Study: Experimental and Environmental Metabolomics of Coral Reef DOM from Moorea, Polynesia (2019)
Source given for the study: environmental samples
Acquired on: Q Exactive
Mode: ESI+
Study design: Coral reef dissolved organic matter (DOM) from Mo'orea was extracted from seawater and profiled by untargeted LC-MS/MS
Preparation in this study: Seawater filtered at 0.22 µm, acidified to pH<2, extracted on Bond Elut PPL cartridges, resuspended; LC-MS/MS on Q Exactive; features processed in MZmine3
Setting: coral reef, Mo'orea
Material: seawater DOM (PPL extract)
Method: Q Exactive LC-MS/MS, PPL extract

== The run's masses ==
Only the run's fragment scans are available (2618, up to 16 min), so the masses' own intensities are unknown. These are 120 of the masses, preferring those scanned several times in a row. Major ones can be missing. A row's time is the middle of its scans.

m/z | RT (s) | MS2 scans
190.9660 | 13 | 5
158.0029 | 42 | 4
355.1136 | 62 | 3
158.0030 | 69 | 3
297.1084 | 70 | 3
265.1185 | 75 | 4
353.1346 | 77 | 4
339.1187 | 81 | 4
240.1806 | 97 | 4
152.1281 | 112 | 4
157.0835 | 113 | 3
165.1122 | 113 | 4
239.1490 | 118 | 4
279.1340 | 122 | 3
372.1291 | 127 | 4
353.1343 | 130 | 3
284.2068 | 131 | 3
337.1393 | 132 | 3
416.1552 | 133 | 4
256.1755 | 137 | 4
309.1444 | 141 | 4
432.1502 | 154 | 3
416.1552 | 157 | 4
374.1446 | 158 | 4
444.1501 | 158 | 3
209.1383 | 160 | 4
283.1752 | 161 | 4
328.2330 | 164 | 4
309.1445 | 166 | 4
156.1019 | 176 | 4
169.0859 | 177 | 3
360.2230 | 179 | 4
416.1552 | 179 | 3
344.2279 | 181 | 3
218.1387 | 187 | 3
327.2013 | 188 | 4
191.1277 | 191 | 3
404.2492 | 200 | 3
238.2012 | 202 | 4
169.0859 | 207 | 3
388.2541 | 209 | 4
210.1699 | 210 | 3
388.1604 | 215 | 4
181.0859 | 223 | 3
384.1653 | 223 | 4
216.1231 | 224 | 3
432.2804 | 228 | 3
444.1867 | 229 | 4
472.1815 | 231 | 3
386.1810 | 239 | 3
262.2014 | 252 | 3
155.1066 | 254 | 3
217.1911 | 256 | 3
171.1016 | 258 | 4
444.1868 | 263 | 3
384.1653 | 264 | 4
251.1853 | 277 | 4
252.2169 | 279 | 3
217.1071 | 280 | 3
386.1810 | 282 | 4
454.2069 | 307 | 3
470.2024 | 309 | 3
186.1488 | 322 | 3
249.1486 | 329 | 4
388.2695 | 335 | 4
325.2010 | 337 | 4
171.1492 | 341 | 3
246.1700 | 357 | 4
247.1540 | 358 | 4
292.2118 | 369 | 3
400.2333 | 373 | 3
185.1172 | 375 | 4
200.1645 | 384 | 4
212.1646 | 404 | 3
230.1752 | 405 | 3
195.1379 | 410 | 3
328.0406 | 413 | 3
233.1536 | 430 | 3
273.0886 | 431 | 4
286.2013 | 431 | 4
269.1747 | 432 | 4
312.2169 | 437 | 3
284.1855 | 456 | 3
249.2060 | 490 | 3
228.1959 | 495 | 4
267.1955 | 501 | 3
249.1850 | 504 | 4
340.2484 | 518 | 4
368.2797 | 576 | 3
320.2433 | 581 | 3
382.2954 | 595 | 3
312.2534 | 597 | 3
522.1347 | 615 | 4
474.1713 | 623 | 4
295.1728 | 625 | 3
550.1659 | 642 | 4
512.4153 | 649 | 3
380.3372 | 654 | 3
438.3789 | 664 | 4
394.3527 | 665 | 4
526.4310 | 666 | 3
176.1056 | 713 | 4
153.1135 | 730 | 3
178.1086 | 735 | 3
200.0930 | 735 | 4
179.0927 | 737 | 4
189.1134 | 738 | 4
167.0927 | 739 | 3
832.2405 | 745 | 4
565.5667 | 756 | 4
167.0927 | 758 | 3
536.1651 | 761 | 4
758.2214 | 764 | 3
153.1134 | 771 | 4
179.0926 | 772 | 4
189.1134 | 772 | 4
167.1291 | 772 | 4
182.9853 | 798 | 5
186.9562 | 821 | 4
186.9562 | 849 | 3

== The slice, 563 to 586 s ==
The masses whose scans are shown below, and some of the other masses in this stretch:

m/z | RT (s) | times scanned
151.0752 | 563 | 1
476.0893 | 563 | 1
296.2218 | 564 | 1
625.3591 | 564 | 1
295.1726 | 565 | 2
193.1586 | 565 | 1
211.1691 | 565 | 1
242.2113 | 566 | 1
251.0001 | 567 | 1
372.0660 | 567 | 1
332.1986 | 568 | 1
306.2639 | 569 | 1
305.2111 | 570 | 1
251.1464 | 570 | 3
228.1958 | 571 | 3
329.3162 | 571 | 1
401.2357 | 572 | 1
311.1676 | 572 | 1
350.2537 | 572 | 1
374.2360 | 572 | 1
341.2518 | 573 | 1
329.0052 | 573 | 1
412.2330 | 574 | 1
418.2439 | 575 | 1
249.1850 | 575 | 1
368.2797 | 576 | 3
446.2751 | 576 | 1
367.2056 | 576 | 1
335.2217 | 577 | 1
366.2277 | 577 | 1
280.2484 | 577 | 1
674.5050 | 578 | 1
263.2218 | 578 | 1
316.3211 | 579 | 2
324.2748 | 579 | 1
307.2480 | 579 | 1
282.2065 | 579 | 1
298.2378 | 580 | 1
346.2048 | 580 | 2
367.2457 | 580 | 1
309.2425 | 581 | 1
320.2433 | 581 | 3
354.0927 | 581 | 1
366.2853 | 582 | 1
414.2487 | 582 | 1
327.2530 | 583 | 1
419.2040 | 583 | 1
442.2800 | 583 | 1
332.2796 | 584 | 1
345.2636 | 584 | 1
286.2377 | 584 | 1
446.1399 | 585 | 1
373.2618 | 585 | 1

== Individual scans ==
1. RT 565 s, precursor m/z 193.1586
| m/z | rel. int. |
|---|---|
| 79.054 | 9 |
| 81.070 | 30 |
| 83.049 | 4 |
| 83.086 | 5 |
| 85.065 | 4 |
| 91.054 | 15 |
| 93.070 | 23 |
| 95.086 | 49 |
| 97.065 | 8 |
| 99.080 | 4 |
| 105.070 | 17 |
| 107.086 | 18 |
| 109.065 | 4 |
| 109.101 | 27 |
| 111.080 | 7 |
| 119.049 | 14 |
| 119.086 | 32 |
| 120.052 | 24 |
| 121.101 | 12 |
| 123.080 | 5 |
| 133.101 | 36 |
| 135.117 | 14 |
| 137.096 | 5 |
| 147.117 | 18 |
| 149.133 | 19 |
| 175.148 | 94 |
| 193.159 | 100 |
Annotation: Composition C13H21O+; not identified further.
Peaks: 79.054: C6H7+ (loss of C7H14O); 81.070: C6H9+ (loss of C7H12O); 83.049: C5H7O+ (loss of C8H14); 83.086: C6H11+ (loss of C7H10O); 85.065: C5H9O+ (loss of C8H12); 91.054: C7H7+ (loss of C6H14O); 93.070: C7H9+ (loss of C6H12O); 95.086: C7H11+ (loss of C6H10O); 97.065: C6H9O+ (loss of C7H12); 105.070: C8H9+ (loss of C5H12O); 107.086: C8H11+ (loss of C5H10O); 109.065: C7H9O+ (loss of C6H12); 109.101: C8H13+ (loss of C5H8O); 111.080: C7H11O+ (loss of C6H10); 119.086: C9H11+ (loss of C4H10O); 123.080: C8H11O+ (loss of C5H10); 133.101: C10H13+ (loss of C3H8O); 135.117: C10H15+ (loss of C3H6O); 137.096: C9H13O+ (loss of C4H8); 147.117: C11H15+ (loss of C2H6O); 149.133: C11H17+ (loss of C2H4O); 175.148: C13H19+ (loss of H2O); 193.159: C13H21O+ (precursor)

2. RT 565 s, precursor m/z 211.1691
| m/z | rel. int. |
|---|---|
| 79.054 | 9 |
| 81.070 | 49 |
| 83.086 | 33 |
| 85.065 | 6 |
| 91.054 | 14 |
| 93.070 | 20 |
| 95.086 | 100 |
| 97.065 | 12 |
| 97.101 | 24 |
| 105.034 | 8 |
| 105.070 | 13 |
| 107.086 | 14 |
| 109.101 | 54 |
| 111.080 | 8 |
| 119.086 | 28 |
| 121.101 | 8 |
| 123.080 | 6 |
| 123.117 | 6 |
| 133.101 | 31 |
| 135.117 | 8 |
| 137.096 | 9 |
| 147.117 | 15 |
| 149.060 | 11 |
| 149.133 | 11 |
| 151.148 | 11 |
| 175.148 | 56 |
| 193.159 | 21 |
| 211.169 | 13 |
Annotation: Level 3: related to the [M+H-H2O]+ ion of 3-hydroxylauric acid, CCCCCCCCCC(O)CC(=O)O, with +C (+12.0000 Da). That gives C13H23O2+. The formula is firmer than the structure.
Peaks: 79.054: C6H7+ (loss of C7H16O2); 81.070: C6H9+ (loss of C7H14O2); 83.086: C6H11+ (loss of C7H12O2); 85.065: C5H9O+ (loss of C8H14O); 91.054: C7H7+; 93.070: C7H9+ (loss of C6H14O2); 95.086: C7H11+ (loss of C6H12O2); 97.065: C6H9O+ (loss of C7H14O); 97.101: C7H13+ (loss of C6H10O2); 105.070: C8H9+; 107.086: C8H11+ (loss of C5H12O2); 109.101: C8H13+ (loss of C5H10O2); 111.080: C7H11O+ (loss of C6H12O); 123.080: C8H11O+ (loss of C5H12O); 123.117: C9H15+ (loss of C4H8O2); 133.101: C10H13+; 135.117: C10H15+ (loss of C3H8O2); 137.096: C9H13O+ (loss of C4H10O); 147.117: C11H15+; 149.133: C11H17+ (loss of C2H6O2); 151.148: C11H19+ (loss of C2H4O2); 175.148: C13H19+ (loss of 2 H2O); 193.159: C13H21O+ (loss of H2O); 211.169: C13H23O2+ (precursor)

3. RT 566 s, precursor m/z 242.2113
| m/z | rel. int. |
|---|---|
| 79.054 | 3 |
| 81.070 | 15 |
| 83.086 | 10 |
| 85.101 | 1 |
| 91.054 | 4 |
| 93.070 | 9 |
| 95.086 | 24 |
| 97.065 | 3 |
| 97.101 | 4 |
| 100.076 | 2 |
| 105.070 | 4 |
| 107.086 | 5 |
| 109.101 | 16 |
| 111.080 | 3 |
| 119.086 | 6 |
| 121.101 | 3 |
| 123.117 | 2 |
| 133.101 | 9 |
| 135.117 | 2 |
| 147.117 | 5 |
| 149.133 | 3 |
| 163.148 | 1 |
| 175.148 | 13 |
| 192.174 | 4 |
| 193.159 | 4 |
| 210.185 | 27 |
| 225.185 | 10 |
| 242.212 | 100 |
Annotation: Composition C14H28NO2+; not identified further.
Peaks: 79.054: C6H7+; 81.070: C6H9+ (loss of C8H19NO2); 83.086: C6H11+ (loss of C8H17NO2); 85.101: C6H13+ (loss of C8H15NO2); 91.054: C7H7+; 93.070: C7H9+; 95.086: C7H11+ (loss of C7H17NO2); 97.065: C6H9O+ (loss of C8H19NO); 97.101: C7H13+ (loss of C7H15NO2); 100.076: C5H10NO+ (loss of C9H18O); 105.070: C8H9+; 107.086: C8H11+; 109.101: C8H13+ (loss of C6H15NO2); 111.080: C7H11O+ (loss of C7H17NO); 119.086: C9H11+; 123.117: C9H15+ (loss of C5H13NO2); 133.101: C10H13+; 147.117: C11H15+; 149.133: C11H17+; 163.148: C12H19+; 175.148: C13H19+; 192.174: C13H22N+; 193.159: C13H21O+; 210.185: C13H24NO+ (loss of CH4O); 225.185: C14H25O2+ (loss of NH3); 242.212: C14H28NO2+ (precursor)

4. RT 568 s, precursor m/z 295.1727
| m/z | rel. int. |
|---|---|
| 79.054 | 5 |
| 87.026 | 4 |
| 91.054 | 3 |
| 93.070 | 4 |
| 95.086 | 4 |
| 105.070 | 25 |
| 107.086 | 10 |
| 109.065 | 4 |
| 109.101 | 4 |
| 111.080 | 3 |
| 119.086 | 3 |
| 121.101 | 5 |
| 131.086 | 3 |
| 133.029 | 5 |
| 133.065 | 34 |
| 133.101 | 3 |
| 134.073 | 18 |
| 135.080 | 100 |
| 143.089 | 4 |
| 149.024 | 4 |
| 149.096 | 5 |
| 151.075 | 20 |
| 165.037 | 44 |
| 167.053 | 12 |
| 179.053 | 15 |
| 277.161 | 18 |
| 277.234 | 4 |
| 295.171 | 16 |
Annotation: Composition C17H27O2S+; not identified further.
Peaks: 79.054: C6H7+; 87.026: C4H7S+; 93.070: C7H9+; 95.086: C7H11+; 105.070: C8H9+ (loss of C9H18O2S); 107.086: C8H11+ (loss of C9H16O2S); 133.029: C8H5O2+; 133.065: C9H9O+ (loss of C8H18OS); 134.073: C9H10O+•; 135.080: C9H11O+ (loss of C8H16OS); 143.089: C8H15S+ (loss of C9H12O2); 149.096: C10H13O+ (loss of C7H14OS); 151.075: C9H11O2+ (loss of C8H16S); 165.037: C9H9OS+ (loss of C8H18O); 167.053: C9H11OS+ (loss of C8H16O); 179.053: C10H11OS+ (loss of C7H16O); 295.171: C17H27O2S+ (precursor)

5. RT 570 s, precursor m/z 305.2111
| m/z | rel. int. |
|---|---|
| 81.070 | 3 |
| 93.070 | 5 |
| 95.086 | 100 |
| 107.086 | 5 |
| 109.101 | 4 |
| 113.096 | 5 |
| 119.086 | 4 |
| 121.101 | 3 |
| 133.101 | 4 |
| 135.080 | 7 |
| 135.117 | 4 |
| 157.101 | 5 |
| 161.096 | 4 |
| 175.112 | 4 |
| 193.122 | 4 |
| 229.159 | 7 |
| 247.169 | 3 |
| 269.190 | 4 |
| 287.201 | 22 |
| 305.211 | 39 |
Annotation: Composition C19H29O3+; not identified further.
Peaks: 93.070: C7H9+; 95.086: C7H11+; 107.086: C8H11+ (loss of C11H18O3); 113.096: C7H13O+ (loss of C12H16O2); 119.086: C9H11+ (loss of C10H18O3); 135.080: C9H11O+ (loss of C10H18O2); 157.101: C12H13+ (loss of C7H16O3); 161.096: C11H13O+ (loss of C8H16O2); 229.159: C16H21O+ (loss of C3H8O2); 287.201: C19H27O2+ (loss of H2O); 305.211: C19H29O3+ (precursor)

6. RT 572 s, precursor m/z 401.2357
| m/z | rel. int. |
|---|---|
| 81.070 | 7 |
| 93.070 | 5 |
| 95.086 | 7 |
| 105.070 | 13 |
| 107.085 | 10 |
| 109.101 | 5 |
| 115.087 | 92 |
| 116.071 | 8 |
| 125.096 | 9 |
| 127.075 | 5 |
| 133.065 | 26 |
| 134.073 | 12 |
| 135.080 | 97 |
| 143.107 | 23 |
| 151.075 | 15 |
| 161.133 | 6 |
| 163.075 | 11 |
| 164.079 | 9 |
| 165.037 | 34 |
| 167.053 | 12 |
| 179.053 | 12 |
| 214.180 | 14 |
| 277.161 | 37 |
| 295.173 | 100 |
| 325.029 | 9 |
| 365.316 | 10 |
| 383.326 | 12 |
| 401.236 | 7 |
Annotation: By mass alone: 161.133 C12H17+, 151.075 C9H11O2+, 143.107 C8H15O2+, 135.080 C9H11O+, 127.075 C7H11O2+, 125.096 C8H13O+, 116.071 C5H10NO2+, 115.087 C5H11N2O+, 109.101 C8H13+, 107.085 C8H11+, 105.070 C8H9+, 95.086 C7H11+, 81.070 C6H9+. No formula scored well. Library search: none.

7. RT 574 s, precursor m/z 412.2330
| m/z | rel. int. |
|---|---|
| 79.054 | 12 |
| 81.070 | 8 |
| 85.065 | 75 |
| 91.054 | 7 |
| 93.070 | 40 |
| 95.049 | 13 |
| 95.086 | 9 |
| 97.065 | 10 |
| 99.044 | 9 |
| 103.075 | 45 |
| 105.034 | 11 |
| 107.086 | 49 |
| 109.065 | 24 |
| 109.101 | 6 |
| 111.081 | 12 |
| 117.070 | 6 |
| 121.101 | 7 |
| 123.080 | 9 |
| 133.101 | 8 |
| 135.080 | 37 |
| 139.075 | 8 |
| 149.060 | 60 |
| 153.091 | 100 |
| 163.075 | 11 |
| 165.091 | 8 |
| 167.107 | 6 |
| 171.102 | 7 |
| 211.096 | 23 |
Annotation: C21H34NO7+; most likely C21H30O7 as [M+NH4]+. No structure assigned.
Possible structures for C21H33NO7 [M+H]+ (probability): COC1COC(=O)CC=CC(C)C(OC)COC(=O)C(C)NC(=O)CC=CC1C: 14%; not listed: 86%
Peaks: 79.054: C6H7+; 81.070: C6H9+; 85.065: C5H9O+; 91.054: C7H7+; 93.070: C7H9+; 95.049: C6H7O+; 95.086: C7H11+; 97.065: C6H9O+; 99.044: C5H7O2+; 103.075: C5H11O2+; 105.034: C7H5O+; 107.086: C8H11+; 109.065: C7H9O+; 109.101: C8H13+; 111.081: C7H11O+; 117.070: C9H9+; 123.080: C8H11O+; 133.101: C10H13+; 135.080: C9H11O+; 139.075: C8H11O2+; 149.060: C9H9O2+; 153.091: C9H13O2+; 163.075: C10H11O2+; 165.091: C10H13O2+; 167.107: C10H15O2+; 171.102: C9H15O3+; 211.096: C11H15O4+

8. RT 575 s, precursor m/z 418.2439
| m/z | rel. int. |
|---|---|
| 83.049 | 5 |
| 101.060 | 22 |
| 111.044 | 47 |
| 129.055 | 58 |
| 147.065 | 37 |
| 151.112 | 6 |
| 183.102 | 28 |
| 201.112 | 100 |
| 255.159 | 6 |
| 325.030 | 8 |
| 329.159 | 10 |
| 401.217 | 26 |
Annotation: [M+NH4]+ of C20H32O8. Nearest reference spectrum (AA-BD)2 cylic, O=C1CCCCC(=O)OCCCCOC(=O)CCCCC(=O)OCCCCO1; the fit is partial, so an isomer is as likely.
Peaks: 83.049: C5H7O+; 101.060: C5H9O2+; 111.044: C6H7O2+; 129.055: C6H9O3+; 147.065: C6H11O4+; 183.102: C10H15O3+; 201.112: C10H17O4+; 255.159: C14H23O4+ (loss of C6H13NO4); 401.217: C20H33O8+ (loss of NH3)

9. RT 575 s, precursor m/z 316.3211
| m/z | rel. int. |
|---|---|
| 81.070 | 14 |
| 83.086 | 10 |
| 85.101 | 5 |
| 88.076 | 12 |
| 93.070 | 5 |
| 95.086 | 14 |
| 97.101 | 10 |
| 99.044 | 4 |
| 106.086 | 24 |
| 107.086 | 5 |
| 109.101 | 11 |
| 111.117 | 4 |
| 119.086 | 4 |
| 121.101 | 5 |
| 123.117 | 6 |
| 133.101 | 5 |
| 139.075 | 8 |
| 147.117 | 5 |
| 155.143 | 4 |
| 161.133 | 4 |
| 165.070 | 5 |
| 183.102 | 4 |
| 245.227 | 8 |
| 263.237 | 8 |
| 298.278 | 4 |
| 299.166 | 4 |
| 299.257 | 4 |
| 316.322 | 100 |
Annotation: Composition C19H42NO2+; not identified further.
Peaks: 81.070: C6H9+; 83.086: C6H11+; 85.101: C6H13+; 93.070: C7H9+; 95.086: C7H11+; 97.101: C7H13+; 107.086: C8H11+; 109.101: C8H13+; 111.117: C8H15+; 123.117: C9H15+; 155.143: C10H19O+; 316.322: C19H42NO2+ (precursor)

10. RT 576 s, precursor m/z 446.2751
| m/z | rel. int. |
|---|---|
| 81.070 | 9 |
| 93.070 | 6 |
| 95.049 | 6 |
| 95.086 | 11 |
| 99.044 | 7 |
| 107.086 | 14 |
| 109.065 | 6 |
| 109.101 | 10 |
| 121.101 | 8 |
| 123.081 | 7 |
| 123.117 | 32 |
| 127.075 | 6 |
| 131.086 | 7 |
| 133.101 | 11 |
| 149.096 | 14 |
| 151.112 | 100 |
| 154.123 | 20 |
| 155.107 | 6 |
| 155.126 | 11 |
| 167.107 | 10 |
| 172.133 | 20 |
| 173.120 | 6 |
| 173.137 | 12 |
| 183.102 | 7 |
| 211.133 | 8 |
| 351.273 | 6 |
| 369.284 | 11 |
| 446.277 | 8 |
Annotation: Composition C22H40NO8+; not identified further.
Peaks: 81.070: C6H9+; 93.070: C7H9+; 95.049: C6H7O+; 95.086: C7H11+; 99.044: C5H7O2+; 107.086: C8H11+; 109.065: C7H9O+; 109.101: C8H13+; 123.081: C8H11O+; 123.117: C9H15+; 127.075: C7H11O2+; 131.086: C10H11+; 133.101: C10H13+; 149.096: C10H13O+; 151.112: C10H15O+; 154.123: C9H16NO+; 155.107: C9H15O2+; 167.107: C10H15O2+; 172.133: C9H18NO2+; 183.102: C10H15O3+; 211.133: C12H19O3+; 446.277: C22H40NO8+ (precursor)

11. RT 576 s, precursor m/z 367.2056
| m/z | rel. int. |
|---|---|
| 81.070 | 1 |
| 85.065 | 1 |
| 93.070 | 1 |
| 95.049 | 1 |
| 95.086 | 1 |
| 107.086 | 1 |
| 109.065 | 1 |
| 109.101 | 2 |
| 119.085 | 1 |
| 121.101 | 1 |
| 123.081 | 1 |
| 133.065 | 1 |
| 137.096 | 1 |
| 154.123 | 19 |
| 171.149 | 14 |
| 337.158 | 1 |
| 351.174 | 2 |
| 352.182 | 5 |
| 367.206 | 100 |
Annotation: By mass alone: 171.149 C9H19N2O+, 154.123 C9H16NO+, 109.101 C8H13+, 95.086 C7H11+, 81.070 C6H9+. Ranked ion formulas (unconfirmed): C19H31N2O3S+ 0.25. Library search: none.

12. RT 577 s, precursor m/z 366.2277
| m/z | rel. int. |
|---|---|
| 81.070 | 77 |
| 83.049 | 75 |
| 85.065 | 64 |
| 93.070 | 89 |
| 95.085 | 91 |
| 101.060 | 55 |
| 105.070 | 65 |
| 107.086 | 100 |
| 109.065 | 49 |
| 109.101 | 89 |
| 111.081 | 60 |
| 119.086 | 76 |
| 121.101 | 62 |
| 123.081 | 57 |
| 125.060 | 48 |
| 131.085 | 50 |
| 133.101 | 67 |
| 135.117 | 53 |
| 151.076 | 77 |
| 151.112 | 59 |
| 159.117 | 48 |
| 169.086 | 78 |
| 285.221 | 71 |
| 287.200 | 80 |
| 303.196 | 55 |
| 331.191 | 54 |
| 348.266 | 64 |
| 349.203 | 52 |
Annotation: Ion formula probably C20H32NO5+.
Peaks: 81.070: C6H9+; 83.049: C5H7O+; 85.065: C5H9O+; 93.070: C7H9+; 95.085: C7H11+; 101.060: C5H9O2+; 105.070: C8H9+; 107.086: C8H11+; 109.065: C7H9O+; 109.101: C8H13+; 111.081: C7H11O+; 119.086: C9H11+; 123.081: C8H11O+; 125.060: C7H9O2+; 131.085: C10H11+; 133.101: C10H13+; 135.117: C10H15+; 151.076: C9H11O2+; 151.112: C10H15O+; 159.117: C12H15+; 169.086: C9H13O3+ (loss of C11H19NO2); 287.200: C19H27O2+ (loss of CH5NO3); 303.196: C19H27O3+ (loss of CH5NO2); 331.191: C20H27O4+ (loss of H2O + NH3)

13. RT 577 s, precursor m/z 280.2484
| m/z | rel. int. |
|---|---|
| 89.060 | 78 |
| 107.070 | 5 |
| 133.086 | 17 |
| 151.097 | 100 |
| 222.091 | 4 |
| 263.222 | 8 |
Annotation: C14H34NO4+; most likely C14H30O4 as [M+NH4]+. No structure assigned. Class: Organooxygen compounds.
Possible structures for C14H30O4 [M+NH4]+ (probability): 2-[2-(2-octoxyethoxy)ethoxy]ethanol, CCCCCCCCOCCOCCOCCO: 43%; not listed: 57%
Peaks: 107.070: C4H11O3+ (loss of C10H23NO); 151.097: C6H15O4+ (loss of C8H19N); 263.222: C14H31O4+ (loss of NH3)

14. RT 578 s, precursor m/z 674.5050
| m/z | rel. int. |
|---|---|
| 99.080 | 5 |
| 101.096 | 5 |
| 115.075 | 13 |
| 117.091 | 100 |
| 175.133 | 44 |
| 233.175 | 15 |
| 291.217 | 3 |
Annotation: [M+NH4]+ of C33H68O12, probably PPG (11), CC(O)COC(C)COC(C)COC(C)COC(C)COC(C)COC(C)COC(C)COC(C)COC(C)COC(C)CO. Class: Organooxygen compounds.
Possible structures for C33H68O12 [M+NH4]+ (probability): PPG (11), CC(O)COC(C)COC(C)COC(C)COC(C)COC(C)COC(C)COC(C)COC(C)COC(C)COC(C)CO: 71%; not listed: 29%
Peaks: 99.080: C6H11O+; 101.096: C6H13O+; 115.075: C6H11O2+; 117.091: C6H13O2+; 175.133: C9H19O3+; 233.175: C12H25O4+

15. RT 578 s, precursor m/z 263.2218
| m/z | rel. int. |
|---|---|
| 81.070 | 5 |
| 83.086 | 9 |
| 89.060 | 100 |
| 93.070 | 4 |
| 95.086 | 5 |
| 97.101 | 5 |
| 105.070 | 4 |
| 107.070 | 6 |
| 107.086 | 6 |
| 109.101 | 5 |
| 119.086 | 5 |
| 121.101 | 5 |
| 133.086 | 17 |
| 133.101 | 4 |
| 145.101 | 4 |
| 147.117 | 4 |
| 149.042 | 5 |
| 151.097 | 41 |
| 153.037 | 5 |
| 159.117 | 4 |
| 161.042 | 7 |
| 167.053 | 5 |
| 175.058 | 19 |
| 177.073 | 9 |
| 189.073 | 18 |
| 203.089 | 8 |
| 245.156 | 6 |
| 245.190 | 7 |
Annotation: Elutes with scan 13, and the two masses fit one molecule, C14H30O4, as [M+NH4]+ there and [M+H]+ here. Tentatively 2-[2-(2-octoxyethoxy)ethoxy]ethanol, CCCCCCCCOCCOCCOCCO or a related isomer (C14H30O4, [M+H]+). Class: Organooxygen compounds.
Possible structures for C14H30O4 [M+H]+ (probability): 2-[2-(2-octoxyethoxy)ethoxy]ethanol, CCCCCCCCOCCOCCOCCO: 14%; not listed: 86%
Peaks: 81.070: C6H9+; 83.086: C6H11+; 95.086: C7H11+; 97.101: C7H13+; 107.070: C4H11O3+ (loss of C10H20O); 107.086: C8H11+; 109.101: C8H13+; 119.086: C9H11+; 133.101: C10H13+; 147.117: C11H15+; 151.097: C6H15O4+ (loss of C8H16)

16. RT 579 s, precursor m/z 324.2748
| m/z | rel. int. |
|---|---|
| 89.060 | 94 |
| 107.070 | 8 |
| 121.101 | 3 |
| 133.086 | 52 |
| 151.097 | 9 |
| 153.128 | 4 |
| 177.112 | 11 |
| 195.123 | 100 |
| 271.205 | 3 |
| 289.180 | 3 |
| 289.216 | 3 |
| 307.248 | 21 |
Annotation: Precursor loses NH3 to 307.248. By mass alone: 151.097 C6H15O4+, 107.070 C4H11O3+, 89.060 C4H9O2+. Often a marker: 89.060 (polyethylene glycol unit); isomers are possible. No formula scored well. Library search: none.

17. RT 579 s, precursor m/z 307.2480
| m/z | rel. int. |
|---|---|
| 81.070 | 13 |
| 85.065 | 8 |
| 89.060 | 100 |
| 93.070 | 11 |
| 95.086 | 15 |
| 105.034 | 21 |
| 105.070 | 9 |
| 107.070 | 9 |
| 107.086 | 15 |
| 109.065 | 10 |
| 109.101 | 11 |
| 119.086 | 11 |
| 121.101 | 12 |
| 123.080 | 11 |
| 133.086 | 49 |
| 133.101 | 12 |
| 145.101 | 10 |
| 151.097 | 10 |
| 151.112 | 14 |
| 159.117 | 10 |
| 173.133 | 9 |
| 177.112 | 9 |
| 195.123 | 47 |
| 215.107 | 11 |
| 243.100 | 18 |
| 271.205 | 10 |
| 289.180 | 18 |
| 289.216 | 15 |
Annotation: C16H35O5+; most likely C16H34O5 as [M+H]+. No structure assigned. Class: Organooxygen compounds.
Possible structures for C16H34O5 [M+H]+ (probability): CCCCCCCCOCCOCCOCCOCCO: 28%; not listed: 72%
Peaks: 81.070: C6H9+; 85.065: C5H9O+; 89.060: C4H9O2+; 93.070: C7H9+; 95.086: C7H11+; 105.070: C8H9+; 107.070: C4H11O3+; 107.086: C8H11+; 109.065: C7H9O+; 109.101: C8H13+; 119.086: C9H11+; 123.080: C8H11O+; 133.086: C6H13O3+ (loss of C10H22O2); 133.101: C10H13+; 145.101: C11H13+; 151.097: C6H15O4+ (loss of C10H20O); 151.112: C10H15O+; 159.117: C12H15+; 177.112: C8H17O4+ (loss of C8H18O); 195.123: C8H19O5+ (loss of C8H16)

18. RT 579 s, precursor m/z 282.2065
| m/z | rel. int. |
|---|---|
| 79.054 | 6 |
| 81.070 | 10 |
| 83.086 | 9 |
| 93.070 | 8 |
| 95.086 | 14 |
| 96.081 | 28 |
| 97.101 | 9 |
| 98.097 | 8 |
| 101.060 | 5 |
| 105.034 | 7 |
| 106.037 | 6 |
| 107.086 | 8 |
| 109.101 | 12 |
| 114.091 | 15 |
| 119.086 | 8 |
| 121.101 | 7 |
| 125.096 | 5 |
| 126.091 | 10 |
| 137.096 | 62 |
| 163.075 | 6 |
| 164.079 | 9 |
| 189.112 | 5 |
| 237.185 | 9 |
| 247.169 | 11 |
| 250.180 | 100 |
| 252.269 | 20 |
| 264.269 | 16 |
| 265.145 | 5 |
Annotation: Composition C16H28NO3+; not identified further.
Peaks: 79.054: C6H7+; 81.070: C6H9+; 83.086: C6H11+ (loss of C10H17NO3); 93.070: C7H9+ (loss of C9H19NO3); 95.086: C7H11+ (loss of C9H17NO3); 96.081: C6H10N+ (loss of C10H18O3); 97.101: C7H13+ (loss of C9H15NO3); 98.097: C6H12N+ (loss of C10H16O3); 101.060: C5H9O2+ (loss of C11H19NO); 105.034: C7H5O+; 107.086: C8H11+ (loss of C8H17NO3); 109.101: C8H13+ (loss of C8H15NO3); 114.091: C6H12NO+ (loss of C10H16O2); 119.086: C9H11+ (loss of C7H17NO3); 125.096: C8H13O+ (loss of C8H15NO2); 126.091: C7H12NO+ (loss of C9H16O2); 137.096: C9H13O+ (loss of C7H15NO2); 237.185: C15H25O2+ (loss of CH3NO); 247.169: C16H23O2+ (loss of H2O + NH3); 250.180: C15H24NO2+ (loss of CH4O)

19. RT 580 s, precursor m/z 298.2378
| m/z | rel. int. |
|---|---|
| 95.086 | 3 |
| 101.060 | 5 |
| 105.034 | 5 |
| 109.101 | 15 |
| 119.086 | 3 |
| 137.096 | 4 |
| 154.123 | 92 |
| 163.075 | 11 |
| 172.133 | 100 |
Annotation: Composition C17H32NO3+; not identified further.
Peaks: 101.060: C5H9O2+ (loss of C12H23NO); 105.034: C7H5O+; 109.101: C8H13+ (loss of C9H19NO3); 137.096: C9H13O+ (loss of C8H19NO2); 154.123: C9H16NO+ (loss of C8H16O2); 163.075: C10H11O2+; 172.133: C9H18NO2+ (loss of C8H14O)

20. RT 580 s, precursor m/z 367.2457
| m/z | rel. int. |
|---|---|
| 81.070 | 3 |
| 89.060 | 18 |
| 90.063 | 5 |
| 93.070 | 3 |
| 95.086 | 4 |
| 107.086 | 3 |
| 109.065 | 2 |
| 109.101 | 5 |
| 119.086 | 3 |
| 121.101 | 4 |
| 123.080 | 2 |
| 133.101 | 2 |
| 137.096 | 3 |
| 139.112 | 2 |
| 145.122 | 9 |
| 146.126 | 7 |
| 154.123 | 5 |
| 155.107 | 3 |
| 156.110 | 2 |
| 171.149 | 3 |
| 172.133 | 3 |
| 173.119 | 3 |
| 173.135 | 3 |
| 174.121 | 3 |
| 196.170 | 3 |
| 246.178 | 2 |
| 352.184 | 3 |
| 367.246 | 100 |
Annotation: C19H36NaO5+; most likely C19H36O5 as [M+Na]+. No structure assigned. Another ion of the same compound would help confirm this.
Peaks: 81.070: C6H9+; 93.070: C7H9+; 95.086: C7H11+; 107.086: C8H11+; 109.065: C7H9O+; 109.101: C8H13+; 119.086: C9H11+; 123.080: C8H11O+; 133.101: C10H13+; 137.096: C9H13O+; 139.112: C9H15O+; 145.122: C8H17O2+; 155.107: C9H15O2+; 367.246: C19H36NaO5+ (precursor)

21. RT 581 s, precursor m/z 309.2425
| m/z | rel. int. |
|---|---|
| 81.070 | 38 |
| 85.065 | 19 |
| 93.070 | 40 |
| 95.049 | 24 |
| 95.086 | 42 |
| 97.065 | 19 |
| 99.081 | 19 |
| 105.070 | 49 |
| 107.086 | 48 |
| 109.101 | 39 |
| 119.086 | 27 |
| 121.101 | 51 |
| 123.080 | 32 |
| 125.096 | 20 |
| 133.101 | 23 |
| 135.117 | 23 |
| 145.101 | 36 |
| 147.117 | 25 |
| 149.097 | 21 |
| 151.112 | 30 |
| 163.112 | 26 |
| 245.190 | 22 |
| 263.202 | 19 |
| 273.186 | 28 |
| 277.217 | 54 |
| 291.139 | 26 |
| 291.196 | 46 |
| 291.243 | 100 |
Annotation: Precursor loses CH4O to 277.217, C2H6O to 263.202. By mass alone: 163.112 C11H15O+, 151.112 C10H15O+, 147.117 C11H15+, 135.117 C10H15+, 133.101 C10H13+, 125.096 C8H13O+, 123.080 C8H11O+, 119.086 C9H11+, 109.101 C8H13+, 107.086 C8H11+, 105.070 C8H9+, 99.081 C6H11O+, 97.065 C6H9O+, 95.086 C7H11+, 95.049 C6H7O+, 93.070 C7H9+, 85.065 C5H9O+, 81.070 C6H9+. No formula scored well. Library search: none.

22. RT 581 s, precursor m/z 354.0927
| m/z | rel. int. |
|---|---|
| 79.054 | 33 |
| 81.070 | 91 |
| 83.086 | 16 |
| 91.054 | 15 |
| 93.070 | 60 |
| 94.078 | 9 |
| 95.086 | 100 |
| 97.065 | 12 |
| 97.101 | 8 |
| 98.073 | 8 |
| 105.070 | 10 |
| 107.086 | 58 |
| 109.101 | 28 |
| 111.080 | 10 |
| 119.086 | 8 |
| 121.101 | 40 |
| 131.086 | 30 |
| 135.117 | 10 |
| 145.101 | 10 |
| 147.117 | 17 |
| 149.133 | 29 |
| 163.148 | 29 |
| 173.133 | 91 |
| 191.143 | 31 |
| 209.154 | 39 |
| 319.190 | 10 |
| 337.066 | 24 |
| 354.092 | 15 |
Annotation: Precursor loses NH3 to 337.066. By mass alone: 149.133 C11H17+, 147.117 C11H15+, 145.101 C11H13+, 135.117 C10H15+, 131.086 C10H11+, 119.086 C9H11+, 111.080 C7H11O+, 109.101 C8H13+, 107.086 C8H11+, 105.070 C8H9+, 97.101 C7H13+, 97.065 C6H9O+, 95.086 C7H11+, 93.070 C7H9+, 91.054 C7H7+, 83.086 C6H11+, 81.070 C6H9+, 79.054 C6H7+. Ranked ion formulas (unconfirmed): C17H21ClNO3S+ 0.43. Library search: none.

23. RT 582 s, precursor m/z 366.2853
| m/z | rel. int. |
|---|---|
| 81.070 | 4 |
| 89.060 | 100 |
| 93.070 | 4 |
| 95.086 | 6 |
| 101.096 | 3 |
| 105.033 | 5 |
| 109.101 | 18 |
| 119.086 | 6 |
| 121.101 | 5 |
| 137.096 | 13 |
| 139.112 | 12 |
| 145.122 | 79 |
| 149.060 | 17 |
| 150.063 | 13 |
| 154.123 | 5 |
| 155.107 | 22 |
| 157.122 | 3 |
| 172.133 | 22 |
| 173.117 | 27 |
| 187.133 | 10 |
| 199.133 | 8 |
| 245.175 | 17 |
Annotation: Composition C18H40NO6+; not identified further.
Peaks: 89.060: C4H9O2+; 93.070: C7H9+; 95.086: C7H11+; 105.033: C7H5O+; 109.101: C8H13+; 119.086: C9H11+; 137.096: C9H13O+; 139.112: C9H15O+; 145.122: C8H17O2+; 149.060: C9H9O2+; 154.123: C9H16NO+; 155.107: C9H15O2+; 172.133: C9H18NO2+; 173.117: C9H17O3+; 187.133: C10H19O3+; 199.133: C11H19O3+

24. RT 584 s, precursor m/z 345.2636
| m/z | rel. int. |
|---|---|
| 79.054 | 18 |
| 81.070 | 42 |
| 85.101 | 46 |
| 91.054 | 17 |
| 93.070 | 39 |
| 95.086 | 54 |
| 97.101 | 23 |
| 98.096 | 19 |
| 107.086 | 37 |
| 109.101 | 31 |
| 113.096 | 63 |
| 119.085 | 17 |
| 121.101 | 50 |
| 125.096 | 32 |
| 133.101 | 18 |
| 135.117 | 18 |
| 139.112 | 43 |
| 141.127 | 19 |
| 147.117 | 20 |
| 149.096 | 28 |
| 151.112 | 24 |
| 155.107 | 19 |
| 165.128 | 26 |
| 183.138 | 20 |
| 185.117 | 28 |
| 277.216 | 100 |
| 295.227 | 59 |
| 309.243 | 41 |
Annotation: Elutes with scan 20, and the two masses fit one molecule, C19H36O5, as [M+Na]+ there and [M+H]+ here. Tentatively the lipid FA 18:1;O3 methyl ester (C19H36O5, [M+H]+).
Peaks: 79.054: C6H7+; 81.070: C6H9+; 85.101: C6H13+; 91.054: C7H7+; 93.070: C7H9+; 95.086: C7H11+; 97.101: C7H13+; 107.086: C8H11+; 109.101: C8H13+; 113.096: C7H13O+; 119.085: C9H11+; 125.096: C8H13O+; 133.101: C10H13+; 135.117: C10H15+; 139.112: C9H15O+; 141.127: C9H17O+; 147.117: C11H15+; 149.096: C10H13O+; 151.112: C10H15O+; 155.107: C9H15O2+ (loss of C10H22O3); 165.128: C11H17O+; 183.138: C11H19O2+ (loss of C8H18O3); 185.117: C10H17O3+ (loss of C9H20O2); 277.216: C18H29O2+; 295.227: C18H31O3+; 309.243: C19H33O3+ (loss of 2 H2O)

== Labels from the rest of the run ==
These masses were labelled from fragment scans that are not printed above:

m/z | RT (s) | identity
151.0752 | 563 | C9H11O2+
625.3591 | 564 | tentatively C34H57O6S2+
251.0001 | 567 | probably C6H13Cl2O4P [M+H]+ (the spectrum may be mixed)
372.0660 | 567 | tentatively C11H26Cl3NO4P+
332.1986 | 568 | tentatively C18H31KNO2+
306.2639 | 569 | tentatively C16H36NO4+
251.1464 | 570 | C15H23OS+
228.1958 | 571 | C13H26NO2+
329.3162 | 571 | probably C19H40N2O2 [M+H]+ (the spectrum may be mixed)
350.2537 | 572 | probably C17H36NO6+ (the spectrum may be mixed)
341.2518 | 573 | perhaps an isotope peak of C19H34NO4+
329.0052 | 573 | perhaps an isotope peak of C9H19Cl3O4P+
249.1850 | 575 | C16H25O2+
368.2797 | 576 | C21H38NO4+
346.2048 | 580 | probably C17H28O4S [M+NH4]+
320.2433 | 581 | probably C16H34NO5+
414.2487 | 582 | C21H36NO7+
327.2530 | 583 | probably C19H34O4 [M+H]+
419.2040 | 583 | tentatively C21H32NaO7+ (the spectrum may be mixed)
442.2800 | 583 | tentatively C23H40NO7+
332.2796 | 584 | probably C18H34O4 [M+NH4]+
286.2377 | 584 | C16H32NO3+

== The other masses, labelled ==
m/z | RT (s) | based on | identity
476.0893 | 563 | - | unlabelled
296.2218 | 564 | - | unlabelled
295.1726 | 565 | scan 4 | C17H27O2S+
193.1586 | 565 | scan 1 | C13H21O+
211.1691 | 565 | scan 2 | C13H23O2+
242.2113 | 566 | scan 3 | C14H28NO2+
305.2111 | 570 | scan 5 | C19H29O3+
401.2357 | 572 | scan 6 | unlabelled
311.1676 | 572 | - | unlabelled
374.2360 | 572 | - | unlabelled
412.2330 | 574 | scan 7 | probably C21H30O7 [M+NH4]+
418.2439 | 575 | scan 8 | tentatively (AA-BD)2 cylic or an isomer, C20H32O8 [M+NH4]+, usually a lab contaminant
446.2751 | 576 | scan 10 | C22H40NO8+
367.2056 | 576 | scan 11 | unlabelled
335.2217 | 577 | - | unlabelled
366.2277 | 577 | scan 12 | tentatively C20H32NO5+
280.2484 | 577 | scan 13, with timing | probably [M+NH4]+ of the molecule that gives 263.2218 (tentatively 2-[2-(2-octoxyethoxy)ethoxy]ethanol or an isomer), usually a lab contaminant
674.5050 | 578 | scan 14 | likely PPG (11), C33H68O12 [M+NH4]+, usually a lab contaminant
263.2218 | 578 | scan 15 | tentatively 2-[2-(2-octoxyethoxy)ethoxy]ethanol or an isomer, C14H30O4 [M+H]+, usually a lab contaminant
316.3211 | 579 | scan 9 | C19H42NO2+
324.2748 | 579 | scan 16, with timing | probably [M+NH4]+ of the molecule that gives 307.2480 (C16H34O5)
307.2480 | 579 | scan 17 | probably C16H34O5 [M+H]+
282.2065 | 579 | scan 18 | C16H28NO3+
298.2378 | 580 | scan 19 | C17H32NO3+
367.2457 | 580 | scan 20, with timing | probably [M+Na]+ of the molecule that gives 345.2636 (tentatively FA 18:1;O3 methyl ester)
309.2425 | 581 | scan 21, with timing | probably [M+H-2H2O]+ of the molecule that gives 345.2636 (tentatively FA 18:1;O3 methyl ester)
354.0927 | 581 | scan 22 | unlabelled
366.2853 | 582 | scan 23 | C18H40NO6+
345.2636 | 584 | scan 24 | tentatively FA 18:1;O3 methyl ester, C19H36O5 [M+H]+
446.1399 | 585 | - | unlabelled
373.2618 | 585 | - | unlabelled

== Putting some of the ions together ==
- At 578 s, 2 masses probably come from one molecule, tentatively 2-[2-(2-octoxyethoxy)ethoxy]ethanol or an isomer (C14H30O4), usually a lab contaminant: 263.2218 [M+H]+ and 280.2484 [M+NH4]+.
- At 579 s, 2 masses probably come from one molecule, C16H34O5: 307.2480 [M+H]+ and 324.2748 [M+NH4]+.
- At 584 s, 3 masses probably come from one molecule, tentatively FA 18:1;O3 methyl ester (C19H36O5): 345.2636 [M+H]+, 367.2457 [M+Na]+ and 309.2425 [M+H-2H2O]+.